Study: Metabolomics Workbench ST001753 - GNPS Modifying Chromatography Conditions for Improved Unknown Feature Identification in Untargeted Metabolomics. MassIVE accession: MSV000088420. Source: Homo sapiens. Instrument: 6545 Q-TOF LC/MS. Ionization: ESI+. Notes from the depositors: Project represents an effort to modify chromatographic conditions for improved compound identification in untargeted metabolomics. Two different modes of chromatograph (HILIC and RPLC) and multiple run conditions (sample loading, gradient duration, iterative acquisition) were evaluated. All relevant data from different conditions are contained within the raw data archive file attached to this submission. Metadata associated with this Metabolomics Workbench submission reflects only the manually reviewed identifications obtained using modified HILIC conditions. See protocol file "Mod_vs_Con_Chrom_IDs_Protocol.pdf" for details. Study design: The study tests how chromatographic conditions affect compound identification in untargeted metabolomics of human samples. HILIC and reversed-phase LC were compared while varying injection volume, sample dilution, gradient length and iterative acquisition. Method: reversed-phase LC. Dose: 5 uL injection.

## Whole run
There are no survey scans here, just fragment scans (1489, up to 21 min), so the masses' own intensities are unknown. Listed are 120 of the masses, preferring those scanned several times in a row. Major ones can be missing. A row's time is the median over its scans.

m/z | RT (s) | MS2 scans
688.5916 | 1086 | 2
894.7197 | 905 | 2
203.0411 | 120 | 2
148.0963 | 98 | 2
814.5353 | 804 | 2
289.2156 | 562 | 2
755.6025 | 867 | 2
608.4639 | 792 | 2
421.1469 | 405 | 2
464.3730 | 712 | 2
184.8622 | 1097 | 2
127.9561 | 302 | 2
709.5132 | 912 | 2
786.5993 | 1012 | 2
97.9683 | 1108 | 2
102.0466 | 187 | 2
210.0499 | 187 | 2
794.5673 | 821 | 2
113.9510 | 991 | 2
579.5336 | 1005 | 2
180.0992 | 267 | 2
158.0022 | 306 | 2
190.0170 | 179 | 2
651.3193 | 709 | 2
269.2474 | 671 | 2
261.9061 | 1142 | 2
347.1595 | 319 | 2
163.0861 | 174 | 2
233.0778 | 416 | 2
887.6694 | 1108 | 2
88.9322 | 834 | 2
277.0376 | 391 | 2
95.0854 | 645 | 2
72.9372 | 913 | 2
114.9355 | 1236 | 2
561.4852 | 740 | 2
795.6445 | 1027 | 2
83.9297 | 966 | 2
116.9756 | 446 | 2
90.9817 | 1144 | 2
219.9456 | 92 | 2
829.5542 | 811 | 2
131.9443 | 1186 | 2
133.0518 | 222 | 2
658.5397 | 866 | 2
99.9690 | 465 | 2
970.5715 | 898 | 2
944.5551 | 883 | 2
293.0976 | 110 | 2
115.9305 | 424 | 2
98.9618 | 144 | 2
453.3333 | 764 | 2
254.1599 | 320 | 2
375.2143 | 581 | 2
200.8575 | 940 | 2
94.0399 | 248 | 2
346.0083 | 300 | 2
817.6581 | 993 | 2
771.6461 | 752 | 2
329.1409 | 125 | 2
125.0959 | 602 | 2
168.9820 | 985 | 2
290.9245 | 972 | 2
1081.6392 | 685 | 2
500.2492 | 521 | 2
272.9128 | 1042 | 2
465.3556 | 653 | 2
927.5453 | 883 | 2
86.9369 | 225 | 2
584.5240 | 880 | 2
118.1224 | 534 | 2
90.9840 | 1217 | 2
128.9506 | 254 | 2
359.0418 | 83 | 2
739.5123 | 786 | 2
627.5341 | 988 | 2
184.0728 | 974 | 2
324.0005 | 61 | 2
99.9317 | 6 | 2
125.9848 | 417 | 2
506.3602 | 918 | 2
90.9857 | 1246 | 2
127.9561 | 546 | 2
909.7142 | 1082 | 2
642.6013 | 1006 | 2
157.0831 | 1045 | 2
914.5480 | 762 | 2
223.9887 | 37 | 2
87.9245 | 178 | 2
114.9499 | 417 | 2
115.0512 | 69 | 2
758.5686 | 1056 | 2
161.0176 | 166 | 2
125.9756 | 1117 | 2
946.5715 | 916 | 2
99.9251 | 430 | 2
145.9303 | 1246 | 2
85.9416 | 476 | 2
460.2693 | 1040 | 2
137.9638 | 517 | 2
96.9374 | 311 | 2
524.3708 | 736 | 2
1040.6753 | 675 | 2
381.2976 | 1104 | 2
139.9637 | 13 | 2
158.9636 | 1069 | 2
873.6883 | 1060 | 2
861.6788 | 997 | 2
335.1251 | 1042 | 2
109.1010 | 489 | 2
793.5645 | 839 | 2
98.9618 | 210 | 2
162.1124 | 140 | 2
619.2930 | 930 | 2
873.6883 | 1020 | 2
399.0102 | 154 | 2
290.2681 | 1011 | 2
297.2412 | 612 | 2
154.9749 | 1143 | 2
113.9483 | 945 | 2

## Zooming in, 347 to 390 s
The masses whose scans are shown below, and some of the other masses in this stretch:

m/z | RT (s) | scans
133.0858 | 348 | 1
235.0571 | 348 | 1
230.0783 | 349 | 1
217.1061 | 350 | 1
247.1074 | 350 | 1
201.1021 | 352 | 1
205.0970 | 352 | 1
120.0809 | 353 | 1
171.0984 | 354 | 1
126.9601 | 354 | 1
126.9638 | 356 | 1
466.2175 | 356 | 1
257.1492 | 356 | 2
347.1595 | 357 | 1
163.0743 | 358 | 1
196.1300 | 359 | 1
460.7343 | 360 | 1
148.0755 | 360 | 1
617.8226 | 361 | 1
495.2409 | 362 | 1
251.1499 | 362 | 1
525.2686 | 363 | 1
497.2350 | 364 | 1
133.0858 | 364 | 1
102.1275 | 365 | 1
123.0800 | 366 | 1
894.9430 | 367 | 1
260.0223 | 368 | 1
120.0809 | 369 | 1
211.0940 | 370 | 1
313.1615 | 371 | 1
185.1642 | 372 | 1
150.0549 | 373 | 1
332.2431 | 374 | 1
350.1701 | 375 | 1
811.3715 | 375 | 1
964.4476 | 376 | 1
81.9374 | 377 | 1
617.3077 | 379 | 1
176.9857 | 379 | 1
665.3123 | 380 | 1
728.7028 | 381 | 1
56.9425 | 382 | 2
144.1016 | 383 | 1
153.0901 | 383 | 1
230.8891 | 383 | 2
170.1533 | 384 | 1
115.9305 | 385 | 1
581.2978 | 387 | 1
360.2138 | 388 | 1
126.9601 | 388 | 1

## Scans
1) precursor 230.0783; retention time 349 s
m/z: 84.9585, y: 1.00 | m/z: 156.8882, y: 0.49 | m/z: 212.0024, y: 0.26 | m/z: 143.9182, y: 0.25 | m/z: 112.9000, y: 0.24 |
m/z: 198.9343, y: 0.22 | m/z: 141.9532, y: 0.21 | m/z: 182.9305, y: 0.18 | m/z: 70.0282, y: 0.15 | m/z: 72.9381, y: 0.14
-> Fragments with one fitting formula: 70.0282 C3H4NO+.

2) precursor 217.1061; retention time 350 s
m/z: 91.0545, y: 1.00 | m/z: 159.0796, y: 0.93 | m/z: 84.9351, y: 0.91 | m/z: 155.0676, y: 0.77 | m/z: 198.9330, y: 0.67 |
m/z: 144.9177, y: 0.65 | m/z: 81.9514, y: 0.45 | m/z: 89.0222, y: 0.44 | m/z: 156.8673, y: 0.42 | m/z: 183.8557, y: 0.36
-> Fragments with one fitting formula: 91.0545 C7H7+, 89.0222 C3H5O3+. Possible markers: 91.0545 (benzyl or tropylium).

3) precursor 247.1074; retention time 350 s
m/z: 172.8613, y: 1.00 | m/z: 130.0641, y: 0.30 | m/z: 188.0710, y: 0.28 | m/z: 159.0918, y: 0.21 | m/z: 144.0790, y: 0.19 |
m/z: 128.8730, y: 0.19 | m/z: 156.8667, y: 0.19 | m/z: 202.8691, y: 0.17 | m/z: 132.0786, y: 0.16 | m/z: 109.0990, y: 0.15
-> C13H15N2O3+; most likely C13H14N2O3 as [M+H]+. No structure assigned. Some main peaks are unassigned, so the spectrum may be mixed.

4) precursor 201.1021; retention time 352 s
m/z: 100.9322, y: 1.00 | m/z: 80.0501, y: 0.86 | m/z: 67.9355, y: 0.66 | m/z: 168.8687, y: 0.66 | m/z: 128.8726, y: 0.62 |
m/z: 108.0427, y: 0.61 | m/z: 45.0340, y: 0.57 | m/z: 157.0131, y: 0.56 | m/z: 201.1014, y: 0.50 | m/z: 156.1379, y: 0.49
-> Tentative composition C12H13N2O+. Some main peaks are unassigned, so the spectrum may be mixed.

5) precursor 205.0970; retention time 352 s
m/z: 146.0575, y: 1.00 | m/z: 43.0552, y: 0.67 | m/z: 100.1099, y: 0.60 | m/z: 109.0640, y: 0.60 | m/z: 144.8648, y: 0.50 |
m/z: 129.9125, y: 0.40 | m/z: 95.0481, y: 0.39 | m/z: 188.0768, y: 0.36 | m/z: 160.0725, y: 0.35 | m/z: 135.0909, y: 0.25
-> Tentative composition C11H13N2O2+. Some main peaks are unassigned, so the spectrum may be mixed.

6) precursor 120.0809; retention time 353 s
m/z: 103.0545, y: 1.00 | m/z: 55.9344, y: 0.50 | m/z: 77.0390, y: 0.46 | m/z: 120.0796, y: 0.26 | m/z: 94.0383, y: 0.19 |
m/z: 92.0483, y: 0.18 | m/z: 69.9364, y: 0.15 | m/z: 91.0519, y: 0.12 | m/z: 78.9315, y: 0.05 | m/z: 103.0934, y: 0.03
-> Tentative composition C8H10N+. The call may need more than this one scan. Estimated probability 0.76.
Peak assignments:
  77.0390 = C6H5+ loss of C2H5N
  92.0483 = C6H6N+ loss of C2H4
  103.0545 = C8H7+ loss of NH3
  120.0796 = precursor

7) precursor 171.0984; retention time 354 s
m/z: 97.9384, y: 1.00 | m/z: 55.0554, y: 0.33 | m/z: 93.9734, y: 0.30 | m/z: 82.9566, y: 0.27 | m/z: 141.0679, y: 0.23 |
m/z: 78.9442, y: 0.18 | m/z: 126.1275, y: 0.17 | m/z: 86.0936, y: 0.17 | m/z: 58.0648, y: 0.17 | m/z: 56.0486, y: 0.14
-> No confident match or formula.

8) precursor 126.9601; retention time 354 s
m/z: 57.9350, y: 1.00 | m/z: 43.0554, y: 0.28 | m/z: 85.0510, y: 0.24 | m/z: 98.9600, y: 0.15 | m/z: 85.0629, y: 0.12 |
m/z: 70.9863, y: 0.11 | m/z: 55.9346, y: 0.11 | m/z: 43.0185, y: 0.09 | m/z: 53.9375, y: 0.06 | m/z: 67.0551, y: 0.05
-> Reads as inorganic or metal-containing ion. Estimated probability 0.80.

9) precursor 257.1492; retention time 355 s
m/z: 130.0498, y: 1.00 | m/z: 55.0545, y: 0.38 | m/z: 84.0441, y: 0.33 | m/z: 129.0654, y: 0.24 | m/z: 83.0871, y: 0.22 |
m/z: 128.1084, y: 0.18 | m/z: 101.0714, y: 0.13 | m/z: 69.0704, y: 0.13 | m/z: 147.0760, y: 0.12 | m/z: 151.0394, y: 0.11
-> C12H21N2O4+; most likely C12H20N2O4 as [M+H]+. No structure assigned. Estimated probability 0.71. Likely class: Carboxylic acids and derivatives.
Candidates for C12H20N2O4 [M+H]+, with the chance of each:
  N(2)-[(2E)-3-methylhex-2-enoyl]-glutamine, CCCC(C)=CC(=O)NC(CCC(N)=O)C(=O)O (0.17)
  5-amino-2-(hept-2-enoylamino)-5-oxopentanoic acid, CCCCC=CC(=O)NC(CCC(N)=O)C(=O)O (in silico) (0.06)
  none of these (0.77)
Peak assignments:
  55.0545 = C4H7+
  69.0704 = C5H9+
  84.0441 = C4H6NO+
  101.0714 = C4H9N2O+
  129.0654 = C5H9N2O2+
  130.0498 = C5H8NO3+
  147.0760 = C5H11N2O3+

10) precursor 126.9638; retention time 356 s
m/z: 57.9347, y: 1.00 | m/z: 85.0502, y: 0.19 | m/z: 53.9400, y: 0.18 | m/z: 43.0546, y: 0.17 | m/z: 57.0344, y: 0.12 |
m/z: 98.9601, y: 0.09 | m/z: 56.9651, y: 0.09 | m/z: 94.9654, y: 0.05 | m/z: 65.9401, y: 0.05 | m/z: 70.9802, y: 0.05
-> Reads as inorganic or metal-containing ion. Estimated probability 0.80.

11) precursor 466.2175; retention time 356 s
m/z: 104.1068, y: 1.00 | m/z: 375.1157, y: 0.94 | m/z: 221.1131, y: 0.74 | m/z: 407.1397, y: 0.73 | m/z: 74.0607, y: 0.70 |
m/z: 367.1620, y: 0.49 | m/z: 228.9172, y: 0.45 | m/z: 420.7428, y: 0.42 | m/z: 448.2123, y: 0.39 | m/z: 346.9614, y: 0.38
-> Fragments with one fitting formula: 104.1068 C5H14NO+, 74.0607 C3H8NO+. Possible markers: 104.1068 (choline).

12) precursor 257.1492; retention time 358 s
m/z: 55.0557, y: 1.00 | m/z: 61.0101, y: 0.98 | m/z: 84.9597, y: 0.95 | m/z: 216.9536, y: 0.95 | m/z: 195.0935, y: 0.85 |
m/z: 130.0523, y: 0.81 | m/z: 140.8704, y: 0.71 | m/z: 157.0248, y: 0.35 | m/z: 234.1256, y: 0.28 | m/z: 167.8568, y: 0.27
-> Composition C12H21N2O4+; not identified further. This scan alone may not settle the call. Some main peaks are unassigned, so the spectrum may be mixed.

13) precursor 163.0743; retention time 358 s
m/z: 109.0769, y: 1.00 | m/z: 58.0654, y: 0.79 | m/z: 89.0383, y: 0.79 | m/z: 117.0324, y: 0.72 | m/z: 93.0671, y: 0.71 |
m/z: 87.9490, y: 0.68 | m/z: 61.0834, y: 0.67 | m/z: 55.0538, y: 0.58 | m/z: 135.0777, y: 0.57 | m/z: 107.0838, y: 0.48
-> Mass differences fit C2H6O to 117.0324. Fragments with one fitting formula: 109.0769 C6H9N2+, 89.0383 C7H5+, 58.0654 C3H8N+, 55.0538 C4H7+.

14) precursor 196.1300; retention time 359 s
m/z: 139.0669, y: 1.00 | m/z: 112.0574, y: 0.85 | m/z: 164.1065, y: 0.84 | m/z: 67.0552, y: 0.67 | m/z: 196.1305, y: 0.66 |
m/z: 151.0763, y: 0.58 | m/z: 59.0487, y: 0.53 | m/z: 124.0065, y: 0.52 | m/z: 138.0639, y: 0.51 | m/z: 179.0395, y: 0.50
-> Fragments with one fitting formula: 59.0487 C3H7O+.

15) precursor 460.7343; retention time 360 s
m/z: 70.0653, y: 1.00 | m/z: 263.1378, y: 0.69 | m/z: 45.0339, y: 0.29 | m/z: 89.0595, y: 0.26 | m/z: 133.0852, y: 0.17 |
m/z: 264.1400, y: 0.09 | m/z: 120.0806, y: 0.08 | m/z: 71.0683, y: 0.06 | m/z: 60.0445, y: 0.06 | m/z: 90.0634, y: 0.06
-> Fragments with one fitting formula: 120.0806 C8H10N+, 89.0595 C4H9O2+, 70.0653 C4H8N+, 60.0445 C2H6NO+, 45.0339 C2H5O+. Possible markers: 89.0595 (polyethylene glycol unit), 70.0653 (proline immonium).

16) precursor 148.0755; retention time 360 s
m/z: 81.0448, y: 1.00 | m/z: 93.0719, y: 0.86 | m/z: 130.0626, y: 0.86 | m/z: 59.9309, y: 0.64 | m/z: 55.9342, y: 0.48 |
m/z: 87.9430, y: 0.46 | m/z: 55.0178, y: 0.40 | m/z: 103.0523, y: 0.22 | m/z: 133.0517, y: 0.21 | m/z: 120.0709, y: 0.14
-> C9H10NO+; most likely C9H9NO as [M+H]+. No structure assigned. Some main peaks are unassigned, so the spectrum may be mixed.

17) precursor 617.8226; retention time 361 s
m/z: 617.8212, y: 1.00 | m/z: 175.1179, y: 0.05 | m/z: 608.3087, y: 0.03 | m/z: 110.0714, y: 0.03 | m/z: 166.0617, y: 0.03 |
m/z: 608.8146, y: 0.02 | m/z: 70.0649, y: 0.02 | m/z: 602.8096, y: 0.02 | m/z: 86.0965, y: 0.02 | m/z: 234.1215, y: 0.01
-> Fragments with one fitting formula: 86.0965 C5H12N+, 70.0649 C4H8N+. Possible markers: 86.0965 (leucine or isoleucine immonium), 70.0649 (proline immonium).

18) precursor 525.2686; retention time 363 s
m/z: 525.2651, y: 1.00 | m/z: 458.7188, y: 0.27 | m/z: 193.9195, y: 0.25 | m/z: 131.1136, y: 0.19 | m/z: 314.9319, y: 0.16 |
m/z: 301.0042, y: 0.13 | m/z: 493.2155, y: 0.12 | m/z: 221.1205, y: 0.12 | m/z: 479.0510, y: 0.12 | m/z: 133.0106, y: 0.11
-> Unknown.

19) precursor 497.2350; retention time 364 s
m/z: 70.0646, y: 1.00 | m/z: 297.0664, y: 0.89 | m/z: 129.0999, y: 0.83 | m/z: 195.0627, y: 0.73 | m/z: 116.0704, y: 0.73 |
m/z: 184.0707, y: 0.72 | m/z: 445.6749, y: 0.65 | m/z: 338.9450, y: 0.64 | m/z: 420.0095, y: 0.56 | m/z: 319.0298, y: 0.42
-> Fragments with one fitting formula: 116.0704 C5H10NO2+, 70.0646 C4H8N+. Possible markers: 70.0646 (proline immonium).

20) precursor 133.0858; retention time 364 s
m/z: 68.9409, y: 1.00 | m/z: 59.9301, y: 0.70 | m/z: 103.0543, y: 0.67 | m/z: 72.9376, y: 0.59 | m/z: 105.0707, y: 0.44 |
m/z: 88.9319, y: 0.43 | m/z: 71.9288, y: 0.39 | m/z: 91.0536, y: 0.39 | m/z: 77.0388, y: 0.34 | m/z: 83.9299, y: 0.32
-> Tentative composition C6H13O3+. Some main peaks are unassigned, so the spectrum may be mixed.

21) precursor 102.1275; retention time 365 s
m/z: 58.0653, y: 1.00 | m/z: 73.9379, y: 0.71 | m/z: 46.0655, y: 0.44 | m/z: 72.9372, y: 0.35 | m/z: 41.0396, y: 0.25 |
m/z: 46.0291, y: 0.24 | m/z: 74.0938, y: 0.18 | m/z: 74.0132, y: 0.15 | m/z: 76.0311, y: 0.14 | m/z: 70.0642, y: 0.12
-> Tentative composition C6H16N+. The call may need more than this one scan. Some main peaks are unassigned, so the spectrum may be mixed.

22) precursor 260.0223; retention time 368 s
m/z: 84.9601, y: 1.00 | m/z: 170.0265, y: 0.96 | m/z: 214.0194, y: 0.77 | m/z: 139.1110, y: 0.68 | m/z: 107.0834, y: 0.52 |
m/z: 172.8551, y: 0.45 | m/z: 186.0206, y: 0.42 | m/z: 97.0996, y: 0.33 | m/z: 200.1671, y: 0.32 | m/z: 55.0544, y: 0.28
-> Mass differences fit C2H2O3 to 186.0206. Fragments with one fitting formula: 55.0544 C4H7+. Ranked ion formulas (unconfirmed): C11H12Cl2NO2+, score 0.15.

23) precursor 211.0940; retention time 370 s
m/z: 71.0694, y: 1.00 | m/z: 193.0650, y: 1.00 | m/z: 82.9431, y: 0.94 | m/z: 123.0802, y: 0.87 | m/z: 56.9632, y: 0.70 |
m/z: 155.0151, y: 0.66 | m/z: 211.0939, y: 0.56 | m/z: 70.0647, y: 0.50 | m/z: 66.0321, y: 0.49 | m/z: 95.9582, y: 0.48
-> Fragments with one fitting formula: 70.0647 C4H8N+. Possible markers: 70.0647 (proline immonium).

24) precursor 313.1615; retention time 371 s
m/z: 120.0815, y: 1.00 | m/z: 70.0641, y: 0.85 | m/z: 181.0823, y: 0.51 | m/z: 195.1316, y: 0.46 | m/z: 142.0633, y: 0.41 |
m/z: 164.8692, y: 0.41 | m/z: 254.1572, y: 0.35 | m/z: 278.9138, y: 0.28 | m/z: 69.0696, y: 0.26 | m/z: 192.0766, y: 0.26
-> Fragments with one fitting formula: 70.0641 C4H8N+, 69.0696 C5H9+. Possible markers: 70.0641 (proline immonium).

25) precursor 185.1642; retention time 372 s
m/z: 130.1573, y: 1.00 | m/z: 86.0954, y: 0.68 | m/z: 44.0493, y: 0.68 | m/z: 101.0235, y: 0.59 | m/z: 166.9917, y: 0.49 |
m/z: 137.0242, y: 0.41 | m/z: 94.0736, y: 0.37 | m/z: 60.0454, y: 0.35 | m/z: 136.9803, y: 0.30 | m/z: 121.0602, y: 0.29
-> Fragments with one fitting formula: 86.0954 C5H12N+, 60.0454 C2H6NO+, 44.0493 C2H6N+. Possible markers: 86.0954 (leucine or isoleucine immonium).

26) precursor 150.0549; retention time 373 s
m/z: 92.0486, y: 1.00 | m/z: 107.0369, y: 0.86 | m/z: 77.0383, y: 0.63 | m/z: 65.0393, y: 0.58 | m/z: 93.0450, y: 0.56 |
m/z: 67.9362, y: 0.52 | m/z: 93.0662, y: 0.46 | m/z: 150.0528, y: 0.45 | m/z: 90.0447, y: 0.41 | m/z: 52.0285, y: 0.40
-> C8H8NO2+; most likely C8H7NO2 as [M+H]+. No structure assigned. Estimated probability 0.88.
Candidates for C8H7NO2 [M+H]+, with the chance of each:
  [(6Z)-6-methoxyiminocyclohexa-2,4-dien-1-ylidene]methanone, CON=C1C=CC=CC1=C=O (0.04)
  6-methylfuro[2,3-b]pyridin-3-ol, Cc1ccc2c(O)coc2n1 (0.03)
  7-methylfuro[2,3-c]pyridin-3-ol, Cc1nccc2c(O)coc12 (0.03)
  none of these (0.90)
Peak assignments:
  65.0393 = C5H5+ loss of C3H3NO2
  77.0383 = C6H5+ loss of C2H3NO2
  92.0486 = C6H6N+ loss of C2H2O2
  107.0369 = C6H5NO+•

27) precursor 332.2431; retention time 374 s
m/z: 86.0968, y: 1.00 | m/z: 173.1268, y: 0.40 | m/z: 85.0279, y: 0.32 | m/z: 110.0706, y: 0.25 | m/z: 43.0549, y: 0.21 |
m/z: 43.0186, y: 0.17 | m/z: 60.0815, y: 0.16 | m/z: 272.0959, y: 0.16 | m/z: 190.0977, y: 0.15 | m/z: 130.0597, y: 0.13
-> Tentative composition C17H34NO5+.

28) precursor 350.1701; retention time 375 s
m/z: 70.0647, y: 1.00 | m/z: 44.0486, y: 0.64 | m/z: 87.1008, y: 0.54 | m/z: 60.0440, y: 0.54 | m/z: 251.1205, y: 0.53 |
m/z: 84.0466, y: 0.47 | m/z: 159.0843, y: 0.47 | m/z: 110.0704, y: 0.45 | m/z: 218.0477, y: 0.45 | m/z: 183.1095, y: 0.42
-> Fragments with one fitting formula: 70.0647 C4H8N+, 60.0440 C2H6NO+, 44.0486 C2H6N+. Possible markers: 70.0647 (proline immonium).

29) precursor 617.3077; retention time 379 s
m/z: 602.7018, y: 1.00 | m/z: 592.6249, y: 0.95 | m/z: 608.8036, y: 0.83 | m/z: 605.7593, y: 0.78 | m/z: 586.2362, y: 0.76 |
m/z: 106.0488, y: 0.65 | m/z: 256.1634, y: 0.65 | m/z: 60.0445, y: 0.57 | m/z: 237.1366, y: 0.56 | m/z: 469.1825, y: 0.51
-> Fragments with one fitting formula: 106.0488 C3H8NO3+, 60.0445 C2H6NO+.

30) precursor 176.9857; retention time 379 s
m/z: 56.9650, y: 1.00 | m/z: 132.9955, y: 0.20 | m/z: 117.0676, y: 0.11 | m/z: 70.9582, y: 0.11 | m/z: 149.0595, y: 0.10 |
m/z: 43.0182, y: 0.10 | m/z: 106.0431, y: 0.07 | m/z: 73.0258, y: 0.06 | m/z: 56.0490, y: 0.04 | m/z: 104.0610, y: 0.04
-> Mass differences fit CO2 to 132.9955. Fragments with one fitting formula: 43.0182 C2H3O+.

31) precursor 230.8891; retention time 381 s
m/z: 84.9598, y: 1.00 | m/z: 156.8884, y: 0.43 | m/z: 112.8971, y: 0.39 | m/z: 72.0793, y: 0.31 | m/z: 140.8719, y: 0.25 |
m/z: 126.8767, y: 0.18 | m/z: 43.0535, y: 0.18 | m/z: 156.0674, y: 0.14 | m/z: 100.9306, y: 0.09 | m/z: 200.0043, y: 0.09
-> Reads as inorganic or metal-containing ion. Estimated probability 0.80.

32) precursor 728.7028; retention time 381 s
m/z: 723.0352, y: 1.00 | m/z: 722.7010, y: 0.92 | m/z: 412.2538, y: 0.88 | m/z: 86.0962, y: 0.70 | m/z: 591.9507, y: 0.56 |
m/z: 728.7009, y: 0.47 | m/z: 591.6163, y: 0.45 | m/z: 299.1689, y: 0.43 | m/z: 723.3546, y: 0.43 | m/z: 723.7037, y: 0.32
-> Fragments with one fitting formula: 86.0962 C5H12N+. Possible markers: 86.0962 (leucine or isoleucine immonium).

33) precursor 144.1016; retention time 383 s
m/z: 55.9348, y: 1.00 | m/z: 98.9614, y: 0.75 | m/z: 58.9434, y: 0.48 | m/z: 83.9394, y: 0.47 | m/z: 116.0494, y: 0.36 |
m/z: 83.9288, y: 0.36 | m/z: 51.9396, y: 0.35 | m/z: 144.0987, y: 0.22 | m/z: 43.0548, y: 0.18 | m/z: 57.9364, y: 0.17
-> Tentative composition C7H14NO2+. Some main peaks are unassigned, so the spectrum may be mixed.

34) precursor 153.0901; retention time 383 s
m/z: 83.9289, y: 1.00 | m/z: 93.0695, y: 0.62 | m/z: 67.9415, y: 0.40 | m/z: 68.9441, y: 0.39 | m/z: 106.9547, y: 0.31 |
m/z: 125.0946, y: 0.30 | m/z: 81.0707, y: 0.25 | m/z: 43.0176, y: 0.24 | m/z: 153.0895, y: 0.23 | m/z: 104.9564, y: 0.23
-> Mass differences fit CO to 125.0946, C2H4O2 to 93.0695. Fragments with one fitting formula: 93.0695 C7H9+, 81.0707 C6H9+, 43.0176 C2H3O+.

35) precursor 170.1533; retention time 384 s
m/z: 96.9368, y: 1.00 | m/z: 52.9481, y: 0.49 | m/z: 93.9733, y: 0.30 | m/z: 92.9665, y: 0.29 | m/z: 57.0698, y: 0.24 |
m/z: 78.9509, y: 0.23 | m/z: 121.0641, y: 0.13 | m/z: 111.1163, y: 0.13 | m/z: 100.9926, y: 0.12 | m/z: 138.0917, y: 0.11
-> Fragments with one fitting formula: 111.1163 C8H15+, 57.0698 C4H9+.

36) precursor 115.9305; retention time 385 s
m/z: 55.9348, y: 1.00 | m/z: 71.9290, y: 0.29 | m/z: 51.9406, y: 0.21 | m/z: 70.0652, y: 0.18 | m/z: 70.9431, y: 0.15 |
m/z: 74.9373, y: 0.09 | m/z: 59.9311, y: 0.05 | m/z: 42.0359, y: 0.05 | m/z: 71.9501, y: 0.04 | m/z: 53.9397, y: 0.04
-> Reads as inorganic or metal-containing ion. Estimated probability 0.80.

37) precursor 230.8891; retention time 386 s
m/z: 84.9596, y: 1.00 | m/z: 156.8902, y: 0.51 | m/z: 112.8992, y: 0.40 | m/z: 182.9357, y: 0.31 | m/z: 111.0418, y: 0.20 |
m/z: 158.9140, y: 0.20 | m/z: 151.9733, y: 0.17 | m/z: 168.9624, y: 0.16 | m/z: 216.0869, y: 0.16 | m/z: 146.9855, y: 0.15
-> Reads as inorganic or metal-containing ion. This scan alone may not settle the call. Estimated probability 0.78.

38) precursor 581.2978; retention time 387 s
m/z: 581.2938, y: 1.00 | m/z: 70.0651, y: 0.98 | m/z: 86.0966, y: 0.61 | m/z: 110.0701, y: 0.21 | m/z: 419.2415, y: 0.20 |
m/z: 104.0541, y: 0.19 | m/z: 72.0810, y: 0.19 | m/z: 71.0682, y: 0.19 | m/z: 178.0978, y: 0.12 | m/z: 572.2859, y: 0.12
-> Mass differences fit C6H10O5 to 419.2415. Fragments with one fitting formula: 86.0966 C5H12N+, 72.0810 C4H10N+, 70.0651 C4H8N+. Possible markers: 86.0966 (leucine or isoleucine immonium), 70.0651 (proline immonium).

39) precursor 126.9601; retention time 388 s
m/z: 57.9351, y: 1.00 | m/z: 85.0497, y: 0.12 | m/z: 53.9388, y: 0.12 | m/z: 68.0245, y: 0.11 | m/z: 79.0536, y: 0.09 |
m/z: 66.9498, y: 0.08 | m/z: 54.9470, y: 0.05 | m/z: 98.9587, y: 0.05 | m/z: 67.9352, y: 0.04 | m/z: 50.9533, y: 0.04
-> Reads as inorganic or metal-containing ion. Estimated probability 0.80.

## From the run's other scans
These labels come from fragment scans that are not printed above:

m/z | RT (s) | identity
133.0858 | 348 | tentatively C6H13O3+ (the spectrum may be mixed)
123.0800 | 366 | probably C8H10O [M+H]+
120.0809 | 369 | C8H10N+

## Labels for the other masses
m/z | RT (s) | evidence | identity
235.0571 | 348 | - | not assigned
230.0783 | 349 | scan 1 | not assigned
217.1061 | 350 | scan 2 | not assigned
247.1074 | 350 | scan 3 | probably C13H14N2O3 [M+H]+ (the spectrum may be mixed)
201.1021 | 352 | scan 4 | tentatively C12H13N2O+ (the spectrum may be mixed)
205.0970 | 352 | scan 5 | tentatively C11H13N2O2+ (the spectrum may be mixed)
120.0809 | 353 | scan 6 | tentatively C8H10N+
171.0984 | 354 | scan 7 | not assigned
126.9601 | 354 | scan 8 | probably an inorganic or metal-containing ion
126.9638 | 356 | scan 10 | probably an inorganic or metal-containing ion
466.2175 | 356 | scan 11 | not assigned
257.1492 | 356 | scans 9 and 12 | probably C12H20N2O4 [M+H]+
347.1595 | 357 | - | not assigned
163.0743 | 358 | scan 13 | not assigned
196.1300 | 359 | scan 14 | not assigned
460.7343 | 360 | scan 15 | not assigned
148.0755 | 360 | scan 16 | probably C9H9NO [M+H]+ (the spectrum may be mixed)
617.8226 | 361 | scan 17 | not assigned
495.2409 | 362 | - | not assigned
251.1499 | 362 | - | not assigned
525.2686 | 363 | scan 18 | not assigned
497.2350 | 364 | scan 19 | not assigned
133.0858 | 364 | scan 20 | tentatively C6H13O3+ (the spectrum may be mixed)
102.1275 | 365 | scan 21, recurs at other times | tentatively C6H16N+ (the spectrum may be mixed) (perhaps background, or a peak's tail)
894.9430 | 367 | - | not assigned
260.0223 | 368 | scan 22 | not assigned
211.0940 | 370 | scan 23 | not assigned
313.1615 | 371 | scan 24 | not assigned
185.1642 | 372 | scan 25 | not assigned
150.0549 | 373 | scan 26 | probably C8H7NO2 [M+H]+
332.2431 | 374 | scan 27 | tentatively C17H34NO5+
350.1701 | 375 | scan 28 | not assigned
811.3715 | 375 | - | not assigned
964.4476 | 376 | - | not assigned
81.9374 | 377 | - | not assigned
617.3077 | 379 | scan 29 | not assigned
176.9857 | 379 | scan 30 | not assigned
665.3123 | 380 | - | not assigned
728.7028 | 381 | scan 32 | not assigned
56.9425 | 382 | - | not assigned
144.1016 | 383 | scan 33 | tentatively C7H14NO2+ (the spectrum may be mixed)
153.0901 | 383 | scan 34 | not assigned
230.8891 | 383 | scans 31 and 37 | probably an inorganic or metal-containing ion
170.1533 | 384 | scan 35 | not assigned
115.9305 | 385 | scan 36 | probably an inorganic or metal-containing ion
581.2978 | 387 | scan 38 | not assigned
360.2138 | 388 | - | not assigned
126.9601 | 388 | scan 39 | probably an inorganic or metal-containing ion